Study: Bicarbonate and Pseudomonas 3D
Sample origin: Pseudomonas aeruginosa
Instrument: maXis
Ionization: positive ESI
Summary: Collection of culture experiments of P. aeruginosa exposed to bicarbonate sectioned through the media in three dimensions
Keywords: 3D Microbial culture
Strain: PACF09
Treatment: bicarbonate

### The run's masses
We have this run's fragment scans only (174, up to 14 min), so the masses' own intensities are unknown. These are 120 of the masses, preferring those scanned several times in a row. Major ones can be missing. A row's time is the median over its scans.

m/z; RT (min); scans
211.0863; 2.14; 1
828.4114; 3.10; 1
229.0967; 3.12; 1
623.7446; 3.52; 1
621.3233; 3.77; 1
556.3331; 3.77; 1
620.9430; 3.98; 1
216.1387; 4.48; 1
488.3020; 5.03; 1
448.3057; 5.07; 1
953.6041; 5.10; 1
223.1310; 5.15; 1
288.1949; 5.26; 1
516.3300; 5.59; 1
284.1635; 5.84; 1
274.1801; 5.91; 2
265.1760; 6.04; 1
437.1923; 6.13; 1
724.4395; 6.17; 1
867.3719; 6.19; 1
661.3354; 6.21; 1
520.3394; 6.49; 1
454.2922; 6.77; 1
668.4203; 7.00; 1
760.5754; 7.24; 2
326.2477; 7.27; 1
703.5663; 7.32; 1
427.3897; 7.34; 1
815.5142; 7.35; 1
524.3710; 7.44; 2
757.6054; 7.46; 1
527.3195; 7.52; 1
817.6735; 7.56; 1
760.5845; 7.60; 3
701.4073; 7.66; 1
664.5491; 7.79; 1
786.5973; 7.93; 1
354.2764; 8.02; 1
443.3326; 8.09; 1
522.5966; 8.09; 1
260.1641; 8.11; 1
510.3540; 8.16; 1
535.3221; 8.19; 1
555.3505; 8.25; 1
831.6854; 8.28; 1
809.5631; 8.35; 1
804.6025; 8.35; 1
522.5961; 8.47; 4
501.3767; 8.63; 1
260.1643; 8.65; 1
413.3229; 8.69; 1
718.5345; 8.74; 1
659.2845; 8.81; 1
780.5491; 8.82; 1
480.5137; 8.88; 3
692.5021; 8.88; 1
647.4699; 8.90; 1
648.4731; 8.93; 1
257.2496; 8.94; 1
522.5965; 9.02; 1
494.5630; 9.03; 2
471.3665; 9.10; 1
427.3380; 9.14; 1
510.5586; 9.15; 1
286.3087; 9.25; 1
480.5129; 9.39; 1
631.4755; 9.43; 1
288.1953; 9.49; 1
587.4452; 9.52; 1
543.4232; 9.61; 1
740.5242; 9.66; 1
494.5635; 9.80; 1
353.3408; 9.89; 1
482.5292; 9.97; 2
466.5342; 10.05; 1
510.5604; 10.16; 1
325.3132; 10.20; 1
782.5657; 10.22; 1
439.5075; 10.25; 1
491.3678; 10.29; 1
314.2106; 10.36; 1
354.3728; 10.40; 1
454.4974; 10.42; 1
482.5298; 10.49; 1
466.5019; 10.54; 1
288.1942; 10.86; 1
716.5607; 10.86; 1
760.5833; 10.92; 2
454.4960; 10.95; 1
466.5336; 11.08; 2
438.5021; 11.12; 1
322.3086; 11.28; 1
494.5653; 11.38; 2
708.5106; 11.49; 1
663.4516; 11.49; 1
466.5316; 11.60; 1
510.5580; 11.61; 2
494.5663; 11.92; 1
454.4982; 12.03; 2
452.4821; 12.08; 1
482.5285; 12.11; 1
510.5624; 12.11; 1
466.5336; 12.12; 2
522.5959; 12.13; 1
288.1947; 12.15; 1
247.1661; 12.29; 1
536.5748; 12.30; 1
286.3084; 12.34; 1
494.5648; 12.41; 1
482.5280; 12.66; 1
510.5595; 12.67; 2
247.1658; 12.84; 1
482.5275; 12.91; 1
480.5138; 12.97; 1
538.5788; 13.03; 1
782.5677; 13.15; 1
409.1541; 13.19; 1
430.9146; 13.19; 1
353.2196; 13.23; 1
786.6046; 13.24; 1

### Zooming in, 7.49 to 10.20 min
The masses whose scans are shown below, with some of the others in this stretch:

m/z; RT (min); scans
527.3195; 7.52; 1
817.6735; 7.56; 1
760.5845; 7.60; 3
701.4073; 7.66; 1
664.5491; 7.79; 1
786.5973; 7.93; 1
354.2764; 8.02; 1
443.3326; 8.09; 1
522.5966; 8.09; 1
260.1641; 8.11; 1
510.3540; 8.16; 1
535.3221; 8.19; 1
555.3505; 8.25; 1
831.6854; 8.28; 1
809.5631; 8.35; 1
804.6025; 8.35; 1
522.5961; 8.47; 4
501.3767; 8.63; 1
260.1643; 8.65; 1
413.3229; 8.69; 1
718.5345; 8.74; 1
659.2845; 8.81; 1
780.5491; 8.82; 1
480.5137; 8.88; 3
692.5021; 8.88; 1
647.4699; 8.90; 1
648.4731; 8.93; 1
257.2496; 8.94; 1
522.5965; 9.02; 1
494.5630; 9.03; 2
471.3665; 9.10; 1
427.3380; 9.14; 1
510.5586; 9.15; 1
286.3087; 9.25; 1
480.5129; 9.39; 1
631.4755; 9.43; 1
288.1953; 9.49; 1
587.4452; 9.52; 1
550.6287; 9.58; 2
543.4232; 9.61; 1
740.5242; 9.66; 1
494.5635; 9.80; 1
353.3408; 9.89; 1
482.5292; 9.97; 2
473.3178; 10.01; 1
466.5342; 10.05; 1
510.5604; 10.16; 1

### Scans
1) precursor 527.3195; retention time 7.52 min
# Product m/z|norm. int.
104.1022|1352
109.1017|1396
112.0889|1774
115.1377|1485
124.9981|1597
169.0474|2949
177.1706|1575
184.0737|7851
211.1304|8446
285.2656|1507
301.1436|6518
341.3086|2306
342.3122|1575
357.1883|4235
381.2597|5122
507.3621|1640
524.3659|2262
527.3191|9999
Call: Precursor loses C6H10O4 to 381.2597. Low-mass fragments fit 109.1017 C8H13+. No confident formula. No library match.

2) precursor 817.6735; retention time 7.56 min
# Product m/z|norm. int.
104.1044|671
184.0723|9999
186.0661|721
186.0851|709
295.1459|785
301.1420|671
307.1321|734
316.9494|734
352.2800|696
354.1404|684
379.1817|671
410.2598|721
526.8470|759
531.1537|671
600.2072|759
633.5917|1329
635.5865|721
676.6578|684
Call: Ion formula probably C46H94N2O7P+. This scan alone may not settle the call.
Peak assignments: 676.6578 C44H86NO3+; 184.0723 C5H15NO4P+

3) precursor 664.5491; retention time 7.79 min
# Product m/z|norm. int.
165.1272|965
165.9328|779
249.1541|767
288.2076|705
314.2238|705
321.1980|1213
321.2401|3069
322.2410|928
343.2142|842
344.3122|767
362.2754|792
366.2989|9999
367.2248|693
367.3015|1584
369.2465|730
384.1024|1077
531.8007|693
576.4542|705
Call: Ion formula probably C40H74NO6+. This scan alone may not settle the call.
Peak assignments: 366.2989 C22H40NO3+; 321.2401 C20H33O3+; 165.1272 C11H17O+

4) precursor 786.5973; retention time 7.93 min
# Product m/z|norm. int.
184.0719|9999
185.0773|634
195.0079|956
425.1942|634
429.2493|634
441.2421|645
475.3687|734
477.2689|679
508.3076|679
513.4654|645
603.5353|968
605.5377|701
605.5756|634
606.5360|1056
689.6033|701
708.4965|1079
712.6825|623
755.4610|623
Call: Ion formula probably C44H85NO8P+.
Peak assignments: 689.6033 C44H81O5+; 603.5353 C39H71O4+; 513.4654 C35H61O2+; 184.0719 C5H15NO4P+

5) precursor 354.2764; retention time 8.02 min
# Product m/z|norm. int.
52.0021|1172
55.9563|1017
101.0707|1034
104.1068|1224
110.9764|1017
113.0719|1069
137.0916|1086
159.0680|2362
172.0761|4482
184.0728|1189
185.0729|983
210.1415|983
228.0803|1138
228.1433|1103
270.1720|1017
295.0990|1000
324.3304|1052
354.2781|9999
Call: Ion formula probably C24H36NO+. This scan alone may not settle the call.

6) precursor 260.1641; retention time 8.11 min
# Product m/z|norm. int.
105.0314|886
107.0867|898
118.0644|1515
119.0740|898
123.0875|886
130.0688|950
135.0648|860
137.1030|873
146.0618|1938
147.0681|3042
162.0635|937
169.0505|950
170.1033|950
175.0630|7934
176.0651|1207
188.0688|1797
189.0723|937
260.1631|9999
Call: [M+H]+ of C16H21NO2; probably 2-heptyl-3-hydroxy-4(1H)-Quinolone, CCCCCCCc1nc2ccccc2c(O)c1O or a near isomer. Likely class: Quinolines and derivatives.
Structure candidates for C16H21NO2 [M+H]+, most likely first: 2-heptyl-3-hydroxy-4(1H)-Quinolone, CCCCCCCc1nc2ccccc2c(O)c1O, p=0.43; none of these, p=0.57
Peak assignments: 260.1631 C16H22NO2+ precursor; 188.0688 C11H10NO2+; 175.0630 C10H9NO2+•; 147.0681 C9H9NO+•; 119.0740 C8H9N+•; 118.0644 C8H8N+

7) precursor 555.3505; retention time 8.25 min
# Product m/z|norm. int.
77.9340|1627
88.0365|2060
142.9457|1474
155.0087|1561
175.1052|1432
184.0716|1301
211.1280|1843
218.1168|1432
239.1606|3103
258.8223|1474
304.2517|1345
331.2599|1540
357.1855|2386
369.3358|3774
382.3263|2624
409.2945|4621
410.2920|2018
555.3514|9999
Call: The ion is C28H52NaO9+. This scan alone may not settle the call.

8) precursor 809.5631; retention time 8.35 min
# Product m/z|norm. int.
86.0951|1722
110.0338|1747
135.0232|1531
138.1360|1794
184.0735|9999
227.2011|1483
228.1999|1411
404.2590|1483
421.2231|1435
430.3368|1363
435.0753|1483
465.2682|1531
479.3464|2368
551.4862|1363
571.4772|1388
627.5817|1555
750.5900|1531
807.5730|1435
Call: Low-mass fragments fit 110.0338 C4H4N3O+, 86.0951 C5H12N+. No confident formula. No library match.

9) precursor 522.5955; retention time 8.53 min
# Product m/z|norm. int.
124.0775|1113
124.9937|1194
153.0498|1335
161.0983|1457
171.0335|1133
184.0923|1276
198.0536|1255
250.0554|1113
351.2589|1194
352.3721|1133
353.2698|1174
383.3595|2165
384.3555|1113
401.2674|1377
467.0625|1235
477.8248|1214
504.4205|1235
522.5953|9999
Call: Ion formula probably C36H76N+. This scan alone may not settle the call. Much of the strong signal is not assigned to this ion.

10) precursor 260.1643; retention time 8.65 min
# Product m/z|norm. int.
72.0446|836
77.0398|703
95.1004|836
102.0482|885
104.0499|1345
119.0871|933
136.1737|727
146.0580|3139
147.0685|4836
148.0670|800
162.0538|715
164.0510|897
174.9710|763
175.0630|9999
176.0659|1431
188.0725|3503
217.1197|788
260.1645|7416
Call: [M+H]+ of C16H21NO2; best candidate, uncertain: 2-heptyl-3-hydroxy-4(1H)-Quinolone, CCCCCCCc1nc2ccccc2c(O)c1O. Likely class: Quinolines and derivatives.
Structure candidates for C16H21NO2 [M+H]+, most likely first: 2-heptyl-3-hydroxy-4(1H)-Quinolone, CCCCCCCc1nc2ccccc2c(O)c1O, p=0.54; none of these, p=0.46
Peak assignments: 260.1645 C16H22NO2+ precursor; 175.0630 C10H9NO2+•; 162.0538 C9H8NO2+; 147.0685 C9H9NO+•; 104.0499 C7H6N+; 72.0446 C3H6NO+

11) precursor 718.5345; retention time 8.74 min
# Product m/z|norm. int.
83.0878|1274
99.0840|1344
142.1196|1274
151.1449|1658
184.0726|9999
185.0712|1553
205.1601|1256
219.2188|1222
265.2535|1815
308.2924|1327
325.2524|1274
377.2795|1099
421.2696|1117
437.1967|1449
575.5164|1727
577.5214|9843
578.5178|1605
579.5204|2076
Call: Ion formula probably C39H77NO8P+. Likely class: Glycerophospholipids.
Peak assignments: 577.5214 C37H69O4+; 575.5164 C34H72O4P+; 421.2696 C21H42O6P+; 377.2795 C20H42O4P+; 325.2524 C23H33O+; 308.2924 C20H38NO+; 265.2535 C18H33O+; 184.0726 C5H15NO4P+

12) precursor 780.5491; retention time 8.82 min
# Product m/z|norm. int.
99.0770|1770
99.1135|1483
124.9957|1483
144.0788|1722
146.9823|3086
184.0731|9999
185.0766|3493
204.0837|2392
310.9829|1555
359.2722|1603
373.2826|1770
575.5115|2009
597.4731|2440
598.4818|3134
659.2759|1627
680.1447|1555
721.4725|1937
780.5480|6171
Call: A weak lead: PC 36:5, C44H78NO8P, [M+H]+.

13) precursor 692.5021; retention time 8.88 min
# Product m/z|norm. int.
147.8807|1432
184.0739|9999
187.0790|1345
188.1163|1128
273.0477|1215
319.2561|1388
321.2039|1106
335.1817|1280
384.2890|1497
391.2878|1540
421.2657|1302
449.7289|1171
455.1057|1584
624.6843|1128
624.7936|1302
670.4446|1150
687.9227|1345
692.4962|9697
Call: A weak lead: LPC 32:5, C40H72NO7P, [M+H-H2O]+.

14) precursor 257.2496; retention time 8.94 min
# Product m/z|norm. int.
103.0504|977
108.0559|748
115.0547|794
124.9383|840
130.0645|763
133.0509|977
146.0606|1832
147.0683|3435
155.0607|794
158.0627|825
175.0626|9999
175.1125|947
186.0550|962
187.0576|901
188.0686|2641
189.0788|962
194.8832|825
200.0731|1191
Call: No confident formula. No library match.

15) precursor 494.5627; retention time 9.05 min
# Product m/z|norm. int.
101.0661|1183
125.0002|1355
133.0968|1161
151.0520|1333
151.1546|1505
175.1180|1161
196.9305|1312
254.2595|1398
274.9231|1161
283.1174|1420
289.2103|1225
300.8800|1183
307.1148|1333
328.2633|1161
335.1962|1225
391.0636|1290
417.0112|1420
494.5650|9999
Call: Ion formula probably C34H72N+. This scan alone may not settle the call. Much of the strong signal is not assigned to this ion.

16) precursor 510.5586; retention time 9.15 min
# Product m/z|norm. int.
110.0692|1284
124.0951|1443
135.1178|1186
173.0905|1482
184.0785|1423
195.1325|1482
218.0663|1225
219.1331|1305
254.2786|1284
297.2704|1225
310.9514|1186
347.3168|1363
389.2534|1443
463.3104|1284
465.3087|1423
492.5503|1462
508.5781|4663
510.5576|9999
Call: Ion formula probably C34H72NO+. This scan alone may not settle the call. Much of the strong signal is not assigned to this ion.

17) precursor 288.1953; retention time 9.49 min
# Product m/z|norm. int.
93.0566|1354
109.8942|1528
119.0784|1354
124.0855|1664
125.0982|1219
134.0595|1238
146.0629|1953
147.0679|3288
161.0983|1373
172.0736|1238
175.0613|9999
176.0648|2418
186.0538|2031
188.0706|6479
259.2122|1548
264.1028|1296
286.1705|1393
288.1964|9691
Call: The ion is C18H26NO2+.

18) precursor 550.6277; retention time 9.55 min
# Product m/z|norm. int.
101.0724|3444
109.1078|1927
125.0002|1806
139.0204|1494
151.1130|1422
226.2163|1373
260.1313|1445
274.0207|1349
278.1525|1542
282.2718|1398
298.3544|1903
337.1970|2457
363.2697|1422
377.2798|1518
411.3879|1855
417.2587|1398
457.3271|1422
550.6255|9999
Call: Ion formula probably C38H80N+. This scan alone may not settle the call. Much of the strong signal is not assigned to this ion.

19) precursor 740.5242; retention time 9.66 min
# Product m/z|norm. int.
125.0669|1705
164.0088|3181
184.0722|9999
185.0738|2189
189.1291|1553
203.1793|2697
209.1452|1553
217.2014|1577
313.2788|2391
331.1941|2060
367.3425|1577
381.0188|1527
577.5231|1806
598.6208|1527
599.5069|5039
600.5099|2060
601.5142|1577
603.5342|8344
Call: Ion formula probably C41H75NO8P+. Likely class: Glycerophospholipids.
Peak assignments: 603.5342 C39H71O4+; 599.5069 C39H67O4+; 577.5231 C40H67NO+•; 331.1941 C23H25NO+•; 203.1793 C15H23+; 184.0722 C5H15NO4P+

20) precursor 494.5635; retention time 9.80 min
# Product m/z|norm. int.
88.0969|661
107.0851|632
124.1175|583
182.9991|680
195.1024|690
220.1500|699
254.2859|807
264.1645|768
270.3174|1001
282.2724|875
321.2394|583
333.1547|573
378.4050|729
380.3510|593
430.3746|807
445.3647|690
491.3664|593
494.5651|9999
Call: Ion formula probably C34H72N+. This scan alone may not settle the call.

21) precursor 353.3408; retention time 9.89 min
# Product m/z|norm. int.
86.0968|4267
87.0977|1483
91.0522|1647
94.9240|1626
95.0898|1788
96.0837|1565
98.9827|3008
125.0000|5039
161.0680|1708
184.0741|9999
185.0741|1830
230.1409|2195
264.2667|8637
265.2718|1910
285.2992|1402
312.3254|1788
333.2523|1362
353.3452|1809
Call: Low-mass fragments fit 86.0968 C5H12N+. No confident formula. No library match.

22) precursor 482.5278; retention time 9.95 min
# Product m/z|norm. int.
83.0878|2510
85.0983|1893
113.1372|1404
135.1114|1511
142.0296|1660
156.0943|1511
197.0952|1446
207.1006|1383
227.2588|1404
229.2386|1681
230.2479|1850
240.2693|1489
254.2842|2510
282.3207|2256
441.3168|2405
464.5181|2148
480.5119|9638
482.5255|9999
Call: The ion is C32H68NO+. This scan alone may not settle the call.

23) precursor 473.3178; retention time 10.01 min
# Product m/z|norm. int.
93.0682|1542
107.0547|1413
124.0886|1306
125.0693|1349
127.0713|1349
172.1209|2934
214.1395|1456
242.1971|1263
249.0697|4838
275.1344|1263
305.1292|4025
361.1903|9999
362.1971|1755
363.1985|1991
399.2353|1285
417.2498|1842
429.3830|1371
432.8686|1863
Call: Ion formula probably C29H46O3P+. This scan alone may not settle the call. Much of the strong signal is not assigned to this ion.

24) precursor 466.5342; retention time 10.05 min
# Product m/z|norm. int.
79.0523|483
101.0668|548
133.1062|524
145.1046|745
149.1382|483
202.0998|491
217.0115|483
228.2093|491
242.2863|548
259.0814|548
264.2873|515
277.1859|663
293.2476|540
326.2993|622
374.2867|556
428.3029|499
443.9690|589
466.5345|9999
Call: Ion formula probably C32H68N+.

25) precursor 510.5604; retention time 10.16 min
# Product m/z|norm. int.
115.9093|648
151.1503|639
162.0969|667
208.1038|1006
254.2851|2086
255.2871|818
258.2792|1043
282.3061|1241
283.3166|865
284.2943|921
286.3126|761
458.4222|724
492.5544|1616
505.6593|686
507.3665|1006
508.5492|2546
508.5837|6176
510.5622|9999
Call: Ion formula probably C34H72NO+.

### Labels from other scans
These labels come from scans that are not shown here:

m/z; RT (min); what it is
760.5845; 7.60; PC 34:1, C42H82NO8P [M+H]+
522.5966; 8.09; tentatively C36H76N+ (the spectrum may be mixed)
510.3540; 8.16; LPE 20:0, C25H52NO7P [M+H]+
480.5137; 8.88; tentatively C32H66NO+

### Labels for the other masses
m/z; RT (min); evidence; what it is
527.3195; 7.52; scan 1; unknown
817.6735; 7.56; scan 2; tentatively C46H94N2O7P+
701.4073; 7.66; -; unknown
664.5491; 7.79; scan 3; tentatively C40H74NO6+
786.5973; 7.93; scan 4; tentatively C44H85NO8P+
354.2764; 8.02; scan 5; tentatively C24H36NO+
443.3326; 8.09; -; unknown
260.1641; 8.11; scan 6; likely 2-heptyl-3-hydroxy-4(1H)-Quinolone or an isomer, C16H21NO2 [M+H]+
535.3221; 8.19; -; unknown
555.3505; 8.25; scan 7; probably C28H52NaO9+
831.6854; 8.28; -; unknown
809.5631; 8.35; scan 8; unknown
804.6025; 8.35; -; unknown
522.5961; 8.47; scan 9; tentatively C36H76N+ (the spectrum may be mixed)
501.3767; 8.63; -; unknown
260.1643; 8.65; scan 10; tentatively 2-heptyl-3-hydroxy-4(1H)-Quinolone, C16H21NO2 [M+H]+
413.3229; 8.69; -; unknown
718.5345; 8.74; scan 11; tentatively C39H77NO8P+
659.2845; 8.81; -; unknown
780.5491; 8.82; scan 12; tentatively PC 36:5, C44H78NO8P [M+H]+
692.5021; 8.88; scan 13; tentatively LPC 32:5, C40H72NO7P [M+H-H2O]+
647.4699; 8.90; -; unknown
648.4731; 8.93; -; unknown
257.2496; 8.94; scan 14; unknown
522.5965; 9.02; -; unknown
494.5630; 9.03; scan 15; tentatively C34H72N+ (the spectrum may be mixed)
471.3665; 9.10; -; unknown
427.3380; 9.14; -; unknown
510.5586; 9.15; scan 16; tentatively C34H72NO+ (the spectrum may be mixed)
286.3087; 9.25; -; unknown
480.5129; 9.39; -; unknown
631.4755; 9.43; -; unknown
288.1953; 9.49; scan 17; probably C18H26NO2+
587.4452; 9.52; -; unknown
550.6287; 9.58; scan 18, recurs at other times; tentatively C38H80N+ (the spectrum may be mixed) (perhaps background, or a peak's tail)
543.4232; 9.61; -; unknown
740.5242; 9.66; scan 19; tentatively C41H75NO8P+
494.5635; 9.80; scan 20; tentatively C34H72N+
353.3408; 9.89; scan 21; unknown
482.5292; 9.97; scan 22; probably C32H68NO+
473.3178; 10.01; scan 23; tentatively C29H46O3P+ (the spectrum may be mixed)
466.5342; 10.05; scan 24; tentatively C32H68N+
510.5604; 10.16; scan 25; tentatively C34H72NO+